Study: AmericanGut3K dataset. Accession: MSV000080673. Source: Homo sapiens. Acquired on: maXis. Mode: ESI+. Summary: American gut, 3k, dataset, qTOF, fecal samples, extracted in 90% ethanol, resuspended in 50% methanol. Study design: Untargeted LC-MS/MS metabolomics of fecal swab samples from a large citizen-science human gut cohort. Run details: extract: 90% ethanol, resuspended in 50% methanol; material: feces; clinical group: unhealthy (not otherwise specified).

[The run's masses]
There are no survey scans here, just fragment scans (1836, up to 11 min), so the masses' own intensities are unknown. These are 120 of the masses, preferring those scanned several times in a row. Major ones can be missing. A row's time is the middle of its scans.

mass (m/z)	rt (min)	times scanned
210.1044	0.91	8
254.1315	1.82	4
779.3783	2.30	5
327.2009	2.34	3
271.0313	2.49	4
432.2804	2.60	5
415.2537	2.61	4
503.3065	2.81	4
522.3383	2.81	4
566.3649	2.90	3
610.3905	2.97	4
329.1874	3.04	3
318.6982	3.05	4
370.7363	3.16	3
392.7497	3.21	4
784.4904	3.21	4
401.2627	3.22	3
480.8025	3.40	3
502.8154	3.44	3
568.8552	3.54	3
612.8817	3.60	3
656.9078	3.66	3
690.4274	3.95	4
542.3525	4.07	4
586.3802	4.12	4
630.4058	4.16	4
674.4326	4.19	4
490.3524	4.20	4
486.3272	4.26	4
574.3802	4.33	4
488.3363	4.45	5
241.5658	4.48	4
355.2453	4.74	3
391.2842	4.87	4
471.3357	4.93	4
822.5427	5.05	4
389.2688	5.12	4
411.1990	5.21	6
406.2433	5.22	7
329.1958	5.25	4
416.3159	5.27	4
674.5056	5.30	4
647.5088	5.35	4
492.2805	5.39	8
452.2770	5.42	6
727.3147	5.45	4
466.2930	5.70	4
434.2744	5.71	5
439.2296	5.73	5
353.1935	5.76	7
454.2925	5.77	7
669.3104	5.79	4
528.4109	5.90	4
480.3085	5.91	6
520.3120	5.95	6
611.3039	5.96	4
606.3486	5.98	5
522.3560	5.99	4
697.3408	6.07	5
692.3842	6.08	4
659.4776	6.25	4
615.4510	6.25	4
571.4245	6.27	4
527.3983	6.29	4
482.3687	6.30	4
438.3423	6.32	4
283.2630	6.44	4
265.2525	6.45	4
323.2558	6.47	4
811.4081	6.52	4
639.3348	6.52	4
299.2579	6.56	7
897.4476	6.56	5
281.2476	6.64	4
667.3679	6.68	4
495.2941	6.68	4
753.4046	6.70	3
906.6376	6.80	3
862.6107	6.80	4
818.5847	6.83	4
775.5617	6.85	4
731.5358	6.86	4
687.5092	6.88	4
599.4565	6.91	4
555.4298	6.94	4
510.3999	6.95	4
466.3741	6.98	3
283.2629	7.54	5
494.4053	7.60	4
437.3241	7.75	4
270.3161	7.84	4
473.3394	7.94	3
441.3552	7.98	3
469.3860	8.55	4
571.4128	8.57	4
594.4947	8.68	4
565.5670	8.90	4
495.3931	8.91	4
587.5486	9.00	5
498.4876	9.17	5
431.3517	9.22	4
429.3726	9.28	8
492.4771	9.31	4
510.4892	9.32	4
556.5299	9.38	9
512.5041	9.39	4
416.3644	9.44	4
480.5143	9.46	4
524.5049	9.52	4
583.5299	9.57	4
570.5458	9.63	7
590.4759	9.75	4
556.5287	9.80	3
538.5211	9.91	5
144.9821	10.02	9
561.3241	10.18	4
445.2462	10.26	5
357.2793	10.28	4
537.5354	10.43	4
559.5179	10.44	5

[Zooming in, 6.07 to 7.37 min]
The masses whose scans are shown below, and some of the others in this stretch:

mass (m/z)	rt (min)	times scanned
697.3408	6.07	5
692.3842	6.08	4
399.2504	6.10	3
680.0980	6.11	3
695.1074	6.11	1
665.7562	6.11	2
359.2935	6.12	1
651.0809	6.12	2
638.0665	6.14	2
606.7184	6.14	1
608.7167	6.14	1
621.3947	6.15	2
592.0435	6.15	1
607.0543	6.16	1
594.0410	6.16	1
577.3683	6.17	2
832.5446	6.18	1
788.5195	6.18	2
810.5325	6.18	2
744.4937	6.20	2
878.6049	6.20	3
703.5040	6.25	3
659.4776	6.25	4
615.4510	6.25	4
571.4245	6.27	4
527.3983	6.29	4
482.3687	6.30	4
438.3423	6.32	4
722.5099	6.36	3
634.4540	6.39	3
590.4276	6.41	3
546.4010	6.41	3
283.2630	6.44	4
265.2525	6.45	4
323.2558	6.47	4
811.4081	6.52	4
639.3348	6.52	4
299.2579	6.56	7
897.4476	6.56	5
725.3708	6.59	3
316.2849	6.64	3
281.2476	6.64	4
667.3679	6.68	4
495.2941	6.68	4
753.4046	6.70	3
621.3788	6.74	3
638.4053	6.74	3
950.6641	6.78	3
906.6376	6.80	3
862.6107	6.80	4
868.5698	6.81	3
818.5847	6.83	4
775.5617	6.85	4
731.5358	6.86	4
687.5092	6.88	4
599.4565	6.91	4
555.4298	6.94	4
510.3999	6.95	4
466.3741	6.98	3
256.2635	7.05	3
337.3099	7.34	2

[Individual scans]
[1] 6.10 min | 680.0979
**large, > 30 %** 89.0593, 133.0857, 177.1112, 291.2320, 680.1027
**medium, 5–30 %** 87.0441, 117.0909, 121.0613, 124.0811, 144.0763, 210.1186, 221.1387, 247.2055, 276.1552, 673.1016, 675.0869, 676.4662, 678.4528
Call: By mass alone: 89.0593 C4H9O2+, 87.0441 C4H7O2+.

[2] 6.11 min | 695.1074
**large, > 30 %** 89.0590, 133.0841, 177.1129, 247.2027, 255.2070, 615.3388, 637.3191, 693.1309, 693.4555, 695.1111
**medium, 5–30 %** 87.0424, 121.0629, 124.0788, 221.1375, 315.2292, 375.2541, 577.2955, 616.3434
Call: By mass alone: 89.0590 C4H9O2+.

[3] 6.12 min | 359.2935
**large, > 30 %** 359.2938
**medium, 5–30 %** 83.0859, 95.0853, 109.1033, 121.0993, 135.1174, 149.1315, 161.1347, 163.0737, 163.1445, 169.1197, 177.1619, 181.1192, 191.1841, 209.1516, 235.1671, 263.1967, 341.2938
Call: Ion formula C24H39O2+; adduct and structure open. This scan alone may not settle the call.

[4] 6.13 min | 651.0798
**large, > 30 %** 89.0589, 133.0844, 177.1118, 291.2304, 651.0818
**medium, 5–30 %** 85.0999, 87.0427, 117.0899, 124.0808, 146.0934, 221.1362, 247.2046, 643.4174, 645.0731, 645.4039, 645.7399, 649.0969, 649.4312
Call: By mass alone: 89.0589 C4H9O2+.

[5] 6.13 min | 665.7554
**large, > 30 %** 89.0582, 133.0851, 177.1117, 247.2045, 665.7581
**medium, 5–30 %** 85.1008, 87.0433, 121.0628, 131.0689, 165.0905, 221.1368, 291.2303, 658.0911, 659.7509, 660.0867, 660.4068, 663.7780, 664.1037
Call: By mass alone: 87.0433 C4H7O2+, 85.1008 C6H13+.

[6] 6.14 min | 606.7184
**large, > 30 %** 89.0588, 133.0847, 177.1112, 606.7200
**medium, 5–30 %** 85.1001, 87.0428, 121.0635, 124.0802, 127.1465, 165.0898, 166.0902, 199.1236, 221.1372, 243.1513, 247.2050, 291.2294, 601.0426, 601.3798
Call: By mass alone: 89.0588 C4H9O2+, 85.1001 C6H13+.

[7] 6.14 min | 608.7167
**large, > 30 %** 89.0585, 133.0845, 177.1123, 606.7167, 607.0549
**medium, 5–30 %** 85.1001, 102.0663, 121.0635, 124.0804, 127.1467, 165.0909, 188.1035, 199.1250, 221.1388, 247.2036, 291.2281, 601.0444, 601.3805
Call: By mass alone: 85.1001 C6H13+.

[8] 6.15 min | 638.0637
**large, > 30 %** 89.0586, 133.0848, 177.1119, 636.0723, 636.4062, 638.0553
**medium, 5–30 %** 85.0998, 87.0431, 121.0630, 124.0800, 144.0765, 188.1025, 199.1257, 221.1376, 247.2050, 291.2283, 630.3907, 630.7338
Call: By mass alone: 89.0586 C4H9O2+, 87.0431 C4H7O2+.

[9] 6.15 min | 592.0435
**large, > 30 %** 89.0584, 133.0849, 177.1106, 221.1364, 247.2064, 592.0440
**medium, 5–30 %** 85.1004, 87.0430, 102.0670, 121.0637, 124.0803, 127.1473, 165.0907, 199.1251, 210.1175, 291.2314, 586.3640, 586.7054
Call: By mass alone: 127.1473 C9H19+, 87.0430 C4H7O2+, 85.1004 C6H13+.

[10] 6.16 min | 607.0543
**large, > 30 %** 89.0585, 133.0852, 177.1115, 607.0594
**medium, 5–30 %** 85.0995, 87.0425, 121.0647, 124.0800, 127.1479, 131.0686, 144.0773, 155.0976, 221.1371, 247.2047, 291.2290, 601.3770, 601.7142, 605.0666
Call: By mass alone: 127.1479 C9H19+, 89.0585 C4H9O2+.

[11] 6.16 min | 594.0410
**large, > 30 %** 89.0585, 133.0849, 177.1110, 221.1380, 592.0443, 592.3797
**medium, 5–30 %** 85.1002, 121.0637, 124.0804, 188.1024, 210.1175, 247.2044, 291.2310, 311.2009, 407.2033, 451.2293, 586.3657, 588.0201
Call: By mass alone: 89.0585 C4H9O2+, 85.1002 C6H13+.

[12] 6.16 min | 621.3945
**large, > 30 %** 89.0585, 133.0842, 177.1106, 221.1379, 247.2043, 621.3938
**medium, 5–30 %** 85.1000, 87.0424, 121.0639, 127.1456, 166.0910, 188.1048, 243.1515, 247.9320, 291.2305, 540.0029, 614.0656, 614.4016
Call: By mass alone: 89.0585 C4H9O2+, 85.1000 C6H13+.

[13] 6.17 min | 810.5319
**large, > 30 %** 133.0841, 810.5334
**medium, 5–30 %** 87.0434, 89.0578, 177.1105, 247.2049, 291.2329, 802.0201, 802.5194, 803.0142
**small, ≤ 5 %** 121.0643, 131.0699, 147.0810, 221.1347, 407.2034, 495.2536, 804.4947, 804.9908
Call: By mass alone: 87.0434 C4H7O2+.

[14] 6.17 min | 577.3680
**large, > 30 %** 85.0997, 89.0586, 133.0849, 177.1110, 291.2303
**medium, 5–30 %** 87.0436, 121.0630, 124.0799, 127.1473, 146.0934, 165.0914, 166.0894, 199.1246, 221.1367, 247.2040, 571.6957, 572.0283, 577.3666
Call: By mass alone: 165.0914 C10H13O2+, 127.1473 C9H19+, 89.0586 C4H9O2+, 87.0436 C4H7O2+.

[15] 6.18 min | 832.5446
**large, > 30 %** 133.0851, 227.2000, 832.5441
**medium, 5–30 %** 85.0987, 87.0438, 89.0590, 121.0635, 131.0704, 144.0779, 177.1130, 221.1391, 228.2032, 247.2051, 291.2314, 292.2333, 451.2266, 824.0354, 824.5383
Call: By mass alone: 131.0704 C6H11O3+, 89.0590 C4H9O2+, 87.0438 C4H7O2+.

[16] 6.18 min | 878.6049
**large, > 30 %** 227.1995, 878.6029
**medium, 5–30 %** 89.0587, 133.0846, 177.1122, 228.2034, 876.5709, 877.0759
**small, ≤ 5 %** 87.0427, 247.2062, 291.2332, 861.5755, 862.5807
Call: Fragment formulas: 227.1995 C14H27O2+, 89.0587 C4H9O2+. [M+NH4]+ of C42H84O17; probably CCCCCCCCCCCC(=O)OCCOCCOCCOCCOCCOCCOCCOCCOCCOCCOCCOCCOCCOCCOCCO or a near isomer. Confidence 0.74. Likely class: Fatty Acyls.

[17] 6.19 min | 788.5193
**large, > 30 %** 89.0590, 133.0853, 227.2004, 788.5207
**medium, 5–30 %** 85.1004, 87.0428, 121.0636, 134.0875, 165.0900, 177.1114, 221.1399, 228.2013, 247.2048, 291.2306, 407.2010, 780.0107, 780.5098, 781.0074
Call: By mass alone: 89.0590 C4H9O2+, 85.1004 C6H13+.

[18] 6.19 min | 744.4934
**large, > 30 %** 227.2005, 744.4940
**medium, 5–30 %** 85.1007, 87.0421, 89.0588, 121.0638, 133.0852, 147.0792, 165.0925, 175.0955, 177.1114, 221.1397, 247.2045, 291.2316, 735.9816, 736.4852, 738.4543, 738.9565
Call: By mass alone: 89.0588 C4H9O2+, 85.1007 C6H13+.

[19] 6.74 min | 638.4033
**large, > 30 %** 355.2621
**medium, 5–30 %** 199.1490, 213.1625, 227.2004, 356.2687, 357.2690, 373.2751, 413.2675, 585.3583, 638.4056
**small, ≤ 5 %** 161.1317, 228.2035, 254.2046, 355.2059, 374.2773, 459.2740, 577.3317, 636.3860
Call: Ion formula C38H56NO7+; adduct and structure open. This scan alone may not settle the call. Confidence 0.92.

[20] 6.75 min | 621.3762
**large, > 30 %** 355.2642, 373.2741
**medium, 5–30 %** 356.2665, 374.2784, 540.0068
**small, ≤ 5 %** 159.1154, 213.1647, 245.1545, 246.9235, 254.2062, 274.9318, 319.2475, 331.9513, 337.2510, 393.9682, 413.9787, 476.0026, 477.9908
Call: Best ion formula, uncertain: C38H53O7+. Confidence 0.61.
Candidates for C38H52O7 [M+H]+, with the chance of each:
  COc1ccc2cc(C(C)C(=O)OC3CCC4(C)C(C3)CC(O)C3C4CC(O)C4(C)C(C(C)CCC(=O)O)CCC34)ccc2c1 (in silico) (13%)
  not listed (87%)

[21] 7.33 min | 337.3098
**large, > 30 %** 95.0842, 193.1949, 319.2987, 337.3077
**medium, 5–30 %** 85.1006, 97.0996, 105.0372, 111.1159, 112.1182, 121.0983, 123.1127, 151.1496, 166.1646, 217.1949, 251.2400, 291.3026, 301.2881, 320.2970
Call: Mass differences fit H2O to 319.2987, 2 H2O to 301.2881, CH2O2 to 291.3026. A weak lead: FA 22:2, C22H40O2, [M+H]+. Confidence 0.58.

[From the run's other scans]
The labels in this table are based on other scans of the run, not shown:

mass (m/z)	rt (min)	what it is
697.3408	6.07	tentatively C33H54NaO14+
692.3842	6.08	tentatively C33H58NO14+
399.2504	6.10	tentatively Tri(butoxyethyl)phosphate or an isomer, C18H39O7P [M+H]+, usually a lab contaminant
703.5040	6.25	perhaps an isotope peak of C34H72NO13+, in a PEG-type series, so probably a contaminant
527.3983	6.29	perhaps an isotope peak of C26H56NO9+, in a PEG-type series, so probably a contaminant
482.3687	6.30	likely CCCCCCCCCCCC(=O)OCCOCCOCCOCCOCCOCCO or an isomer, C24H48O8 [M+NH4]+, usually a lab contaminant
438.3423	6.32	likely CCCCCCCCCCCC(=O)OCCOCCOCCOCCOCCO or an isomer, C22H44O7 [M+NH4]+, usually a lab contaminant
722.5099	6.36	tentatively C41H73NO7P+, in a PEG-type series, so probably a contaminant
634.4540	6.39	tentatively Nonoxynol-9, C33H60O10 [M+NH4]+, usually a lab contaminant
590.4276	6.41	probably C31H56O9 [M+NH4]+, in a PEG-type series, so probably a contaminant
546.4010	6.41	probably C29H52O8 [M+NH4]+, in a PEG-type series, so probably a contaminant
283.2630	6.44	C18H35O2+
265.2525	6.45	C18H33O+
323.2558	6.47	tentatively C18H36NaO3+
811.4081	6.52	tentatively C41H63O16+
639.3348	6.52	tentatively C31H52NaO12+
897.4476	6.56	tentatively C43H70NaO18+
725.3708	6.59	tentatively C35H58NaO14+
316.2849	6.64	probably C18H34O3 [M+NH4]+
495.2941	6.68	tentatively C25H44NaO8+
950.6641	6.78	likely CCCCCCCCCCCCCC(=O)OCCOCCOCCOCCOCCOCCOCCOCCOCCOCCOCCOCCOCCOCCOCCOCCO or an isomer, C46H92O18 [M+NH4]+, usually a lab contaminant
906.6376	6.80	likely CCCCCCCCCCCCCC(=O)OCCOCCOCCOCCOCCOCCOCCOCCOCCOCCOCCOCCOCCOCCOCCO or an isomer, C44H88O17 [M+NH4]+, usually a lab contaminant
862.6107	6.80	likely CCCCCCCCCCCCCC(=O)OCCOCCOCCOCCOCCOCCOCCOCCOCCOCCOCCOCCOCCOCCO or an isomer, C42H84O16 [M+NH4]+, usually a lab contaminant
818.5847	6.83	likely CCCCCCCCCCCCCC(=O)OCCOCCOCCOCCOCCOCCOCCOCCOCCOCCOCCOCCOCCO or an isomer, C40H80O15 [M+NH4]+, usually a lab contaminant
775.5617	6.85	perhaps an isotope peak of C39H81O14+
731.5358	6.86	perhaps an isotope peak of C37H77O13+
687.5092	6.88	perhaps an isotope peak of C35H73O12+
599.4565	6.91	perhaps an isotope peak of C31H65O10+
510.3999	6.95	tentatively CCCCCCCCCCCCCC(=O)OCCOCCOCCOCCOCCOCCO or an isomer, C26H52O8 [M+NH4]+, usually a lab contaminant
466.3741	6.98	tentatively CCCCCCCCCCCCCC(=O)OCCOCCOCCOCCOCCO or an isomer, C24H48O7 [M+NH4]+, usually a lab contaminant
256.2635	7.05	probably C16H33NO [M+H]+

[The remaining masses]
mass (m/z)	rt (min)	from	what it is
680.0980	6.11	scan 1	unknown
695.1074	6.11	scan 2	unknown
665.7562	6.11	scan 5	unknown
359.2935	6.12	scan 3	probably C24H39O2+
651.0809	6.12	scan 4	unknown
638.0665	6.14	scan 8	unknown
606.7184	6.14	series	likely a PEG-type polymer or detergent, one of a series 44.026 Da apart in neutral mass
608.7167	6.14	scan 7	unknown
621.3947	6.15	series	likely a PEG-type polymer or detergent, one of a series 44.026 Da apart in neutral mass
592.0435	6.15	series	likely a PEG-type polymer or detergent, one of a series 44.026 Da apart in neutral mass
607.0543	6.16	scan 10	unknown
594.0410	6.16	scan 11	unknown
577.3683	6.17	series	likely a PEG-type polymer or detergent, one of a series 44.026 Da apart in neutral mass
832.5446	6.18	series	likely a PEG-type polymer or detergent, one of a series 44.026 Da apart in neutral mass
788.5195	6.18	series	likely a PEG-type polymer or detergent, one of a series 44.026 Da apart in neutral mass
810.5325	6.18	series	likely a PEG-type polymer or detergent, one of a series 44.026 Da apart in neutral mass
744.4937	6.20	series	likely a PEG-type polymer or detergent, one of a series 44.026 Da apart in neutral mass
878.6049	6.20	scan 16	likely CCCCCCCCCCCC(=O)OCCOCCOCCOCCOCCOCCOCCOCCOCCOCCOCCOCCOCCOCCOCCO or an isomer, C42H84O17 [M+NH4]+, usually a lab contaminant
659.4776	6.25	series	likely a PEG-type polymer or detergent, one of a series 44.026 Da apart in neutral mass
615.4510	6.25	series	likely a PEG-type polymer or detergent, one of a series 44.026 Da apart in neutral mass
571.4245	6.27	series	likely a PEG-type polymer or detergent, one of a series 44.026 Da apart in neutral mass
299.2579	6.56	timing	probably [M+H]+ of the molecule that gives 316.2849 (C18H34O3)
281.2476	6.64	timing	probably [M+H-H2O]+ of the molecule that gives 316.2849 (C18H34O3)
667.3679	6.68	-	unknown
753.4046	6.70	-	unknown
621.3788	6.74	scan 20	tentatively C38H53O7+
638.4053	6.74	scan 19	probably C38H56NO7+
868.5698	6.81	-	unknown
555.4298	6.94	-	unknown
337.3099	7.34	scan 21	tentatively FA 22:2, C22H40O2 [M+H]+

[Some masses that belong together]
- At 6.64 min, 3 masses probably come from one molecule, C18H34O3: 316.2849 [M+NH4]+, 299.2579 [M+H]+ and 281.2476 [M+H-H2O]+.